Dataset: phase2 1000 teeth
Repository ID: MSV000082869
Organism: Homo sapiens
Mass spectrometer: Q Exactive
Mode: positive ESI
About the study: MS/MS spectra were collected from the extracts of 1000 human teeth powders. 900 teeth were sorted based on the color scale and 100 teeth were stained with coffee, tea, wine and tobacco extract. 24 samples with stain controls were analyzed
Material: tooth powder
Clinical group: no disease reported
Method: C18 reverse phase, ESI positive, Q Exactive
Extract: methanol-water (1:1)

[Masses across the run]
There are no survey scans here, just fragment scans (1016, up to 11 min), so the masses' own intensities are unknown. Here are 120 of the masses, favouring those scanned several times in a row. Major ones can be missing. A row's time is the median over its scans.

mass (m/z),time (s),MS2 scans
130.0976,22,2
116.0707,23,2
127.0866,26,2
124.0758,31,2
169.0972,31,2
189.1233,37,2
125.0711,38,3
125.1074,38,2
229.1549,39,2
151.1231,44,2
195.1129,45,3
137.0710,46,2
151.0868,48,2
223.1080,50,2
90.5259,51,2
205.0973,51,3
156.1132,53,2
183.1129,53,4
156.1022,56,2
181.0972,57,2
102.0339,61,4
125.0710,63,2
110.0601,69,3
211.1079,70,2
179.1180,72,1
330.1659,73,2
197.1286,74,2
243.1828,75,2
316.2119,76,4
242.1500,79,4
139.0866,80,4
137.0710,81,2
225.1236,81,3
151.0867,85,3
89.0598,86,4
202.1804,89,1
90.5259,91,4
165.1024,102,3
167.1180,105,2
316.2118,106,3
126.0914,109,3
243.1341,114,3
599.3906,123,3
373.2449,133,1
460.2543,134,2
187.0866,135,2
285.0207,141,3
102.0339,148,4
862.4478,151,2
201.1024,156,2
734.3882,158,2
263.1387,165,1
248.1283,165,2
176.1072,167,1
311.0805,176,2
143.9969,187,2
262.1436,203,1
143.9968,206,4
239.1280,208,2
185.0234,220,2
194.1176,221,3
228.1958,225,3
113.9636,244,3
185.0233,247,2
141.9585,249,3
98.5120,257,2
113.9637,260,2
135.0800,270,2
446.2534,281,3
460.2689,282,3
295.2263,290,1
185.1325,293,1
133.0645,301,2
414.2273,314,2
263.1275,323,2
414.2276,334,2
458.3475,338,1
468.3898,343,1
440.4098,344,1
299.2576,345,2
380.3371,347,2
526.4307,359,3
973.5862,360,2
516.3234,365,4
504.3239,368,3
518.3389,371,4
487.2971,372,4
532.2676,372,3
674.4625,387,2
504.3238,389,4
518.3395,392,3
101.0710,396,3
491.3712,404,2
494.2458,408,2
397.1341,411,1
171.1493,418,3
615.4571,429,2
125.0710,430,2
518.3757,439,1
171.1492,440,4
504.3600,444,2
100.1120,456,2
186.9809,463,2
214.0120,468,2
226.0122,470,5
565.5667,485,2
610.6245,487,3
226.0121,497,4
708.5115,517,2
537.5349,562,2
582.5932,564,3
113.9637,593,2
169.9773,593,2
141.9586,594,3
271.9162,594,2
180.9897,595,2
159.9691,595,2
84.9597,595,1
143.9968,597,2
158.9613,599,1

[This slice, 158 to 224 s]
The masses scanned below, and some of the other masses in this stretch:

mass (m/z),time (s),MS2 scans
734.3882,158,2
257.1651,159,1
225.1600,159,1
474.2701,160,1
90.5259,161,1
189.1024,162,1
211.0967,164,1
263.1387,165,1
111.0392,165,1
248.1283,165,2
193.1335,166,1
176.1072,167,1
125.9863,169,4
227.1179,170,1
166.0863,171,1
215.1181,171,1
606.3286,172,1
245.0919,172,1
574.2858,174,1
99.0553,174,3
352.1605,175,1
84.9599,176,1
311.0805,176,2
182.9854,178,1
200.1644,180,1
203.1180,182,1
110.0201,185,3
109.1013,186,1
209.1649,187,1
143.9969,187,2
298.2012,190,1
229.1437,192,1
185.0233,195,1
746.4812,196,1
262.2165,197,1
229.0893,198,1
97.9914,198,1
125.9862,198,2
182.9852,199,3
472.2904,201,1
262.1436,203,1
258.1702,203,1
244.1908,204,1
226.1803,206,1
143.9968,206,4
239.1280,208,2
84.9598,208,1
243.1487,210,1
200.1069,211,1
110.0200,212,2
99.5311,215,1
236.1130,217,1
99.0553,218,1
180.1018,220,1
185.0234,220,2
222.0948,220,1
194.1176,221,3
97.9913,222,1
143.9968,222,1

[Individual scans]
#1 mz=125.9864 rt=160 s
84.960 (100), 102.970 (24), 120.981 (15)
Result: Reads as calcium adduct ion (CaC3H4NO2+).

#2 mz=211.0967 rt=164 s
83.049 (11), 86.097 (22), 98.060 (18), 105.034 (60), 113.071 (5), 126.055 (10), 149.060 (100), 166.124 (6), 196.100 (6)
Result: Low-mass fragments fit 83.049 C5H7O+. No confident formula. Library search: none.

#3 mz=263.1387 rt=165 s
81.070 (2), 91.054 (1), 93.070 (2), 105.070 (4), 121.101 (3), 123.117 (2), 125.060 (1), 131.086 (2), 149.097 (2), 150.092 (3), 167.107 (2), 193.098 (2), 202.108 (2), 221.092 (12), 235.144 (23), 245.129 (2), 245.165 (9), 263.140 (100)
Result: [M+H]+ of C14H18N2O3; a weak lead is Methohexital, C=CCC1(C(C)C#CCC)C(=O)NC(=O)N(C)C1=O or something close to it.
Fragment ions: 263.140 precursor; 245.129 C14H17N2O2+; 235.144 C13H19N2O2+; 221.092 C11H13N2O3+; 193.098 C10H13N2O2+; 167.107 C10H15O2+; 150.092 C9H12NO+; 149.097 C10H13O+; 131.086 C10H11+; 125.060 C7H9O2+; 123.117 C9H15+; 121.101 C9H13+; 105.070 C8H9+; 93.070 C7H9+; 91.054 C7H7+; 81.070 C6H9+
Ranked candidates for C14H18N2O3 [M+H]+: 0.31 Methohexital, C=CCC1(C(C)C#CCC)C(=O)NC(=O)N(C)C1=O; 0.69 something else

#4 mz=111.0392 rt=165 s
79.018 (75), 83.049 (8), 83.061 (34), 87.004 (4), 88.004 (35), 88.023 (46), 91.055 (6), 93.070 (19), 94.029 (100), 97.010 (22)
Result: No confident formula. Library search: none.

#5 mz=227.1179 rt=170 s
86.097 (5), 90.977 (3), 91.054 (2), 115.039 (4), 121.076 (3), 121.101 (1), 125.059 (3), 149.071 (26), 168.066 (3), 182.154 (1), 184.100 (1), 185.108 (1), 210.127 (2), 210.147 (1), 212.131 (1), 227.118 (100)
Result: Ion formula probably C14H15N2O+.
Fragment ions: 227.118 precursor; 185.108 C12H13N2+; 149.071 C8H9N2O+; 121.076 C7H9N2+; 91.054 C7H7+

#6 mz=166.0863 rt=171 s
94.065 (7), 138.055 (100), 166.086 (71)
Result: Tentatively benzocaine, CCOC(=O)c1ccc(N)cc1 (C9H11NO2, [M+H]+).
Fragment ions: 166.086 precursor; 138.055 C7H8NO2+; 94.065 C6H8N+
Ranked candidates for C9H11NO2 [M+H]+: 0.67 benzocaine, CCOC(=O)c1ccc(N)cc1; 0.10 Ethyl 3-aminobenzoate, CCOC(=O)c1cccc(N)c1; 0.23 something else

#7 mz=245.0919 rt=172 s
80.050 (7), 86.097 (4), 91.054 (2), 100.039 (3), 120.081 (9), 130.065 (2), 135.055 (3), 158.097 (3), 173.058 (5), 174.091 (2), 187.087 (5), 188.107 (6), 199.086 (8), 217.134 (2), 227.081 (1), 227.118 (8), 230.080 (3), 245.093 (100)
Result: Ion formula probably C13H13N2O3+.
Fragment ions: 245.093 precursor; 227.081 C13H11N2O2+; 199.086 C12H11N2O+; 187.087 C11H11N2O+; 174.091 C11H12NO+; 158.097 C11H12N+; 135.055 C7H7N2O+; 130.065 C9H8N+; 120.081 C8H10N+; 100.039 C4H6NO2+; 91.054 C7H7+; 80.050 C5H6N+

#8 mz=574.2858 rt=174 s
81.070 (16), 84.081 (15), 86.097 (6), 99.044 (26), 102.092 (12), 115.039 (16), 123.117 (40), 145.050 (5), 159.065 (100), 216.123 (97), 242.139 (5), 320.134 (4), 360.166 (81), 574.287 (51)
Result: Ion formula probably C27H44NO12+.
Fragment ions: 574.287 precursor; 360.166 C16H26NO8+; 320.134 C13H22NO8+; 242.139 C12H20NO4+; 216.123 C10H18NO4+; 159.065 C7H11O4+; 145.050 C6H9O4+; 123.117 C9H15+; 115.039 C5H7O3+; 102.092 C5H12NO+; 99.044 C5H7O2+; 86.097 C5H12N+; 84.081 C5H10N+; 81.070 C6H9+

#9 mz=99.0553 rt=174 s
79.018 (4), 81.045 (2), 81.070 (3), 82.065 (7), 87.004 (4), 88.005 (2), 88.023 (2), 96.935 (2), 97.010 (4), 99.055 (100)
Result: C4H7N2O+; most likely C4H6N2O as [M+H]+. No structure assigned.

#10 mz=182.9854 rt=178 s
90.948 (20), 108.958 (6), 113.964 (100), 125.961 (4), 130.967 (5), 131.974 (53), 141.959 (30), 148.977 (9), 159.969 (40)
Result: Reads as inorganic or metal-containing ion.

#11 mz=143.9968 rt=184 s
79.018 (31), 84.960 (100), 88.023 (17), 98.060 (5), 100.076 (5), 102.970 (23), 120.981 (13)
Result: Reads as calcium adduct ion (CaC3H6NO3+).

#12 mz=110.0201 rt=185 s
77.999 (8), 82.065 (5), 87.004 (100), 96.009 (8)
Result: Reads as inorganic or metal-containing ion. This scan alone may not settle the call.

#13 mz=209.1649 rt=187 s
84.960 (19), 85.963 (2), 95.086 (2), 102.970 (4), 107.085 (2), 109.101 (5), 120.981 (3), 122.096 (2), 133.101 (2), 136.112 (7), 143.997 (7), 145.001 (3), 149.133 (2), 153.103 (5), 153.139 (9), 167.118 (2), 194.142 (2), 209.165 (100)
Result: Ion formula probably C12H21N2O+.

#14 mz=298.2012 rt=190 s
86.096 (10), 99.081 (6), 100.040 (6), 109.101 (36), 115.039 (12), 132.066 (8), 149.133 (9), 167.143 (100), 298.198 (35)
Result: Ion formula probably C16H28NO4+.
Fragment ions: 167.143 C11H19O+; 149.133 C11H17+; 132.066 C5H10NO3+; 115.039 C5H7O3+; 109.101 C8H13+; 100.040 C4H6NO2+; 99.081 C6H11O+; 86.096 C5H12N+

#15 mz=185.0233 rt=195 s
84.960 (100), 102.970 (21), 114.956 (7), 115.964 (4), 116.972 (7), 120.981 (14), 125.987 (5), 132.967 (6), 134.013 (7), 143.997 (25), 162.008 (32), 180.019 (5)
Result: Reads as calcium adduct ion (CaC5H9N2O3+).

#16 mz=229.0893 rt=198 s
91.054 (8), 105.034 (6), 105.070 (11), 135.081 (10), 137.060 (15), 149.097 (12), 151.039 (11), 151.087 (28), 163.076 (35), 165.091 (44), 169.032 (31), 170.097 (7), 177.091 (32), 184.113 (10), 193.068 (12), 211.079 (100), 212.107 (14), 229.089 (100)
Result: Ion formula probably C11H17O3S+.
Fragment ions: 229.089 precursor; 211.079 C11H15O2S+; 193.068 C11H13OS+; 177.091 C11H13O2+; 169.032 C8H9O2S+; 165.091 C10H13O2+; 163.076 C10H11O2+; 151.039 C8H7O3+; 149.097 C10H13O+; 137.060 C8H9O2+; 135.081 C9H11O+; 105.070 C8H9+; 105.034 C7H5O+; 91.054 C7H7+

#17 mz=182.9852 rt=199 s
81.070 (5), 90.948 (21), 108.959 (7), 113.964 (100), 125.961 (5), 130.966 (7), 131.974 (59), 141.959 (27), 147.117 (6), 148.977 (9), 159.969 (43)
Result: Reads as inorganic or metal-containing ion.

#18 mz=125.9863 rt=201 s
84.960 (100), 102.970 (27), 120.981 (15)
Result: Reads as calcium adduct ion (CaC3H4NO2+).

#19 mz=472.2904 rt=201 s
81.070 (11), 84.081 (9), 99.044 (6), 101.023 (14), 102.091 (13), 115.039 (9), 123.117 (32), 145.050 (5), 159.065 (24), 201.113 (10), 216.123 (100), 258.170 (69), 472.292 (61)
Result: Candidate ion formulas, none certain: C24H42NO8+ 0.80. Assuming C24H42NO8+: fragment formulas: 258.170 C13H24NO4+, 216.123 C10H18NO4+, 201.113 C10H17O4+, 159.065 C7H11O4+, 145.050 C6H9O4+, 123.117 C9H15+, 115.039 C5H7O3+, 101.023 C4H5O3+, 99.044 C5H7O2+, 81.070 C6H9+. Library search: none.

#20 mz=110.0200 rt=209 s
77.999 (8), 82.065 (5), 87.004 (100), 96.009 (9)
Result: Reads as inorganic or metal-containing ion.

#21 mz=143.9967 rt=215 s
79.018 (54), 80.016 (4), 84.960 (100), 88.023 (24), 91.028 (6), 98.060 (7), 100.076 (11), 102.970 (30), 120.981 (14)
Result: Reads as calcium adduct ion (CaC3H6NO3+).

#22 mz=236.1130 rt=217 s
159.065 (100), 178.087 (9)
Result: [M+NH4]+ of C9H14O6, probably triacetin, CC(=O)OCC(COC(C)=O)OC(C)=O.
Fragment ions: 159.065 C7H11O4+
Ranked candidates for C9H14O6 [M+NH4]+: 0.90 triacetin, CC(=O)OCC(COC(C)=O)OC(C)=O; 0.10 something else

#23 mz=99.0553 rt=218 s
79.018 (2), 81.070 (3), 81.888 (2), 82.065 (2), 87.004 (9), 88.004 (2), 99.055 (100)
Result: C4H7N2O+; most likely C4H6N2O as [M+H]+. No structure assigned.

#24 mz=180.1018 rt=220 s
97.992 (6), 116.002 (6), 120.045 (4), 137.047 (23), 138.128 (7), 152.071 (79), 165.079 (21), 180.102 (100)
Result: Tentatively ethyl 4-(methylamino)benzoate, CCOC(=O)c1ccc(NC)cc1 (C10H13NO2, [M+H]+).
Fragment ions: 180.102 precursor; 165.079 C9H11NO2+•; 152.071 C8H10NO2+; 137.047 C7H7NO2+•; 120.045 C7H6NO+
Ranked candidates for C10H13NO2 [M+H]+: 0.53 ethyl 4-(methylamino)benzoate, CCOC(=O)c1ccc(NC)cc1; 0.47 something else

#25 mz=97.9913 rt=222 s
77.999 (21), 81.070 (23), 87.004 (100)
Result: Reads as magnesium adduct ion (MgC2H4NS+). This scan alone may not settle the call.

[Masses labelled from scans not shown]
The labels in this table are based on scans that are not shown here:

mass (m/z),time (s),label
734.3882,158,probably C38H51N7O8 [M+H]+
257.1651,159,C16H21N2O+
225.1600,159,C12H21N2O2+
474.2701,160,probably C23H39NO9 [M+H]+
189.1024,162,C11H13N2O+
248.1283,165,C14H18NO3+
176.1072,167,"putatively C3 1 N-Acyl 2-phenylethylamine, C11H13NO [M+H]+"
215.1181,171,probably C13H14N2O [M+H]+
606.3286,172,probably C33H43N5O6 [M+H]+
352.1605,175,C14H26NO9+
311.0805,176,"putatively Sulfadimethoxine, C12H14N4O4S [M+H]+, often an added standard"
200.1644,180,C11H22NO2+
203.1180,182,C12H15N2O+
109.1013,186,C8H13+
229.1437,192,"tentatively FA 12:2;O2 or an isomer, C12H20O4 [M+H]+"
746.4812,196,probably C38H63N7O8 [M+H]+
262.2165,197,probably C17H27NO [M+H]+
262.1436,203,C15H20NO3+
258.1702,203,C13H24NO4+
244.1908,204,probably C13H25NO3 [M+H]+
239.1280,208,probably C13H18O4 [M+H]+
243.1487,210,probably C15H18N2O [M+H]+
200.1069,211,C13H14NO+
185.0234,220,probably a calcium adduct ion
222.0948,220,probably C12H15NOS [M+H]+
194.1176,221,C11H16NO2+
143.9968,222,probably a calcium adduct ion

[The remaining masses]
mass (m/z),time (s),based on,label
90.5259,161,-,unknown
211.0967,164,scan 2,unknown
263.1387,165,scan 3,"tentatively Methohexital or an isomer, C14H18N2O3 [M+H]+"
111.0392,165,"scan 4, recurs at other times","unknown (perhaps background, or a peak's tail)"
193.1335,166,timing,probably [M+NH4]+ of the molecule that gives 176.1072 (putatively C3 1 N-Acyl 2-phenylethylamine)
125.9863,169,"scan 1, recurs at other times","probably a calcium adduct ion (perhaps background, or a peak's tail)"
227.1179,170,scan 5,tentatively C14H15N2O+
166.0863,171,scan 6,"tentatively benzocaine, C9H11NO2 [M+H]+"
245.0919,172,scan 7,tentatively C13H13N2O3+
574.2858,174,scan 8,tentatively C27H44NO12+
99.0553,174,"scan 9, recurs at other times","probably C4H6N2O [M+H]+ (perhaps background, or a peak's tail)"
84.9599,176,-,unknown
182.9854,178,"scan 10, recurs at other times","probably an inorganic or metal-containing ion (perhaps background, or a peak's tail)"
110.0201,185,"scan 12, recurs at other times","probably an inorganic or metal-containing ion (perhaps background, or a peak's tail)"
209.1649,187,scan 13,tentatively C12H21N2O+
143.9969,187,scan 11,probably a calcium adduct ion
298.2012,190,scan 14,tentatively C16H28NO4+
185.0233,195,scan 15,probably a calcium adduct ion
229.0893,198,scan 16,tentatively C11H17O3S+
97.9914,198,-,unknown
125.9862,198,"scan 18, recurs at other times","probably a calcium adduct ion (perhaps background, or a peak's tail)"
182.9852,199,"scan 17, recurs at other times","probably an inorganic or metal-containing ion (perhaps background, or a peak's tail)"
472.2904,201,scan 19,unknown
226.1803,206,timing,probably [M+H-H2O]+ of the molecule that gives 244.1908 (C13H25NO3)
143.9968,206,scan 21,probably a calcium adduct ion
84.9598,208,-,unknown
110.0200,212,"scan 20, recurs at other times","probably an inorganic or metal-containing ion (perhaps background, or a peak's tail)"
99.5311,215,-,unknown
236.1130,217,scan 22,"likely triacetin, C9H14O6 [M+NH4]+"
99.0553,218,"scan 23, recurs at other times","probably C4H6N2O [M+H]+ (perhaps background, or a peak's tail)"
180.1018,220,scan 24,"tentatively ethyl 4-(methylamino)benzoate, C10H13NO2 [M+H]+"
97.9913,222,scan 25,probably a magnesium adduct ion

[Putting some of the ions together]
- At 167 s, 2 masses probably come from one molecule, putatively C3 1 N-Acyl 2-phenylethylamine (C11H13NO): 176.1072 [M+H]+ and 193.1335 [M+NH4]+.
- At 204 s, 2 masses probably come from one molecule, C13H25NO3: 244.1908 [M+H]+ and 226.1803 [M+H-H2O]+.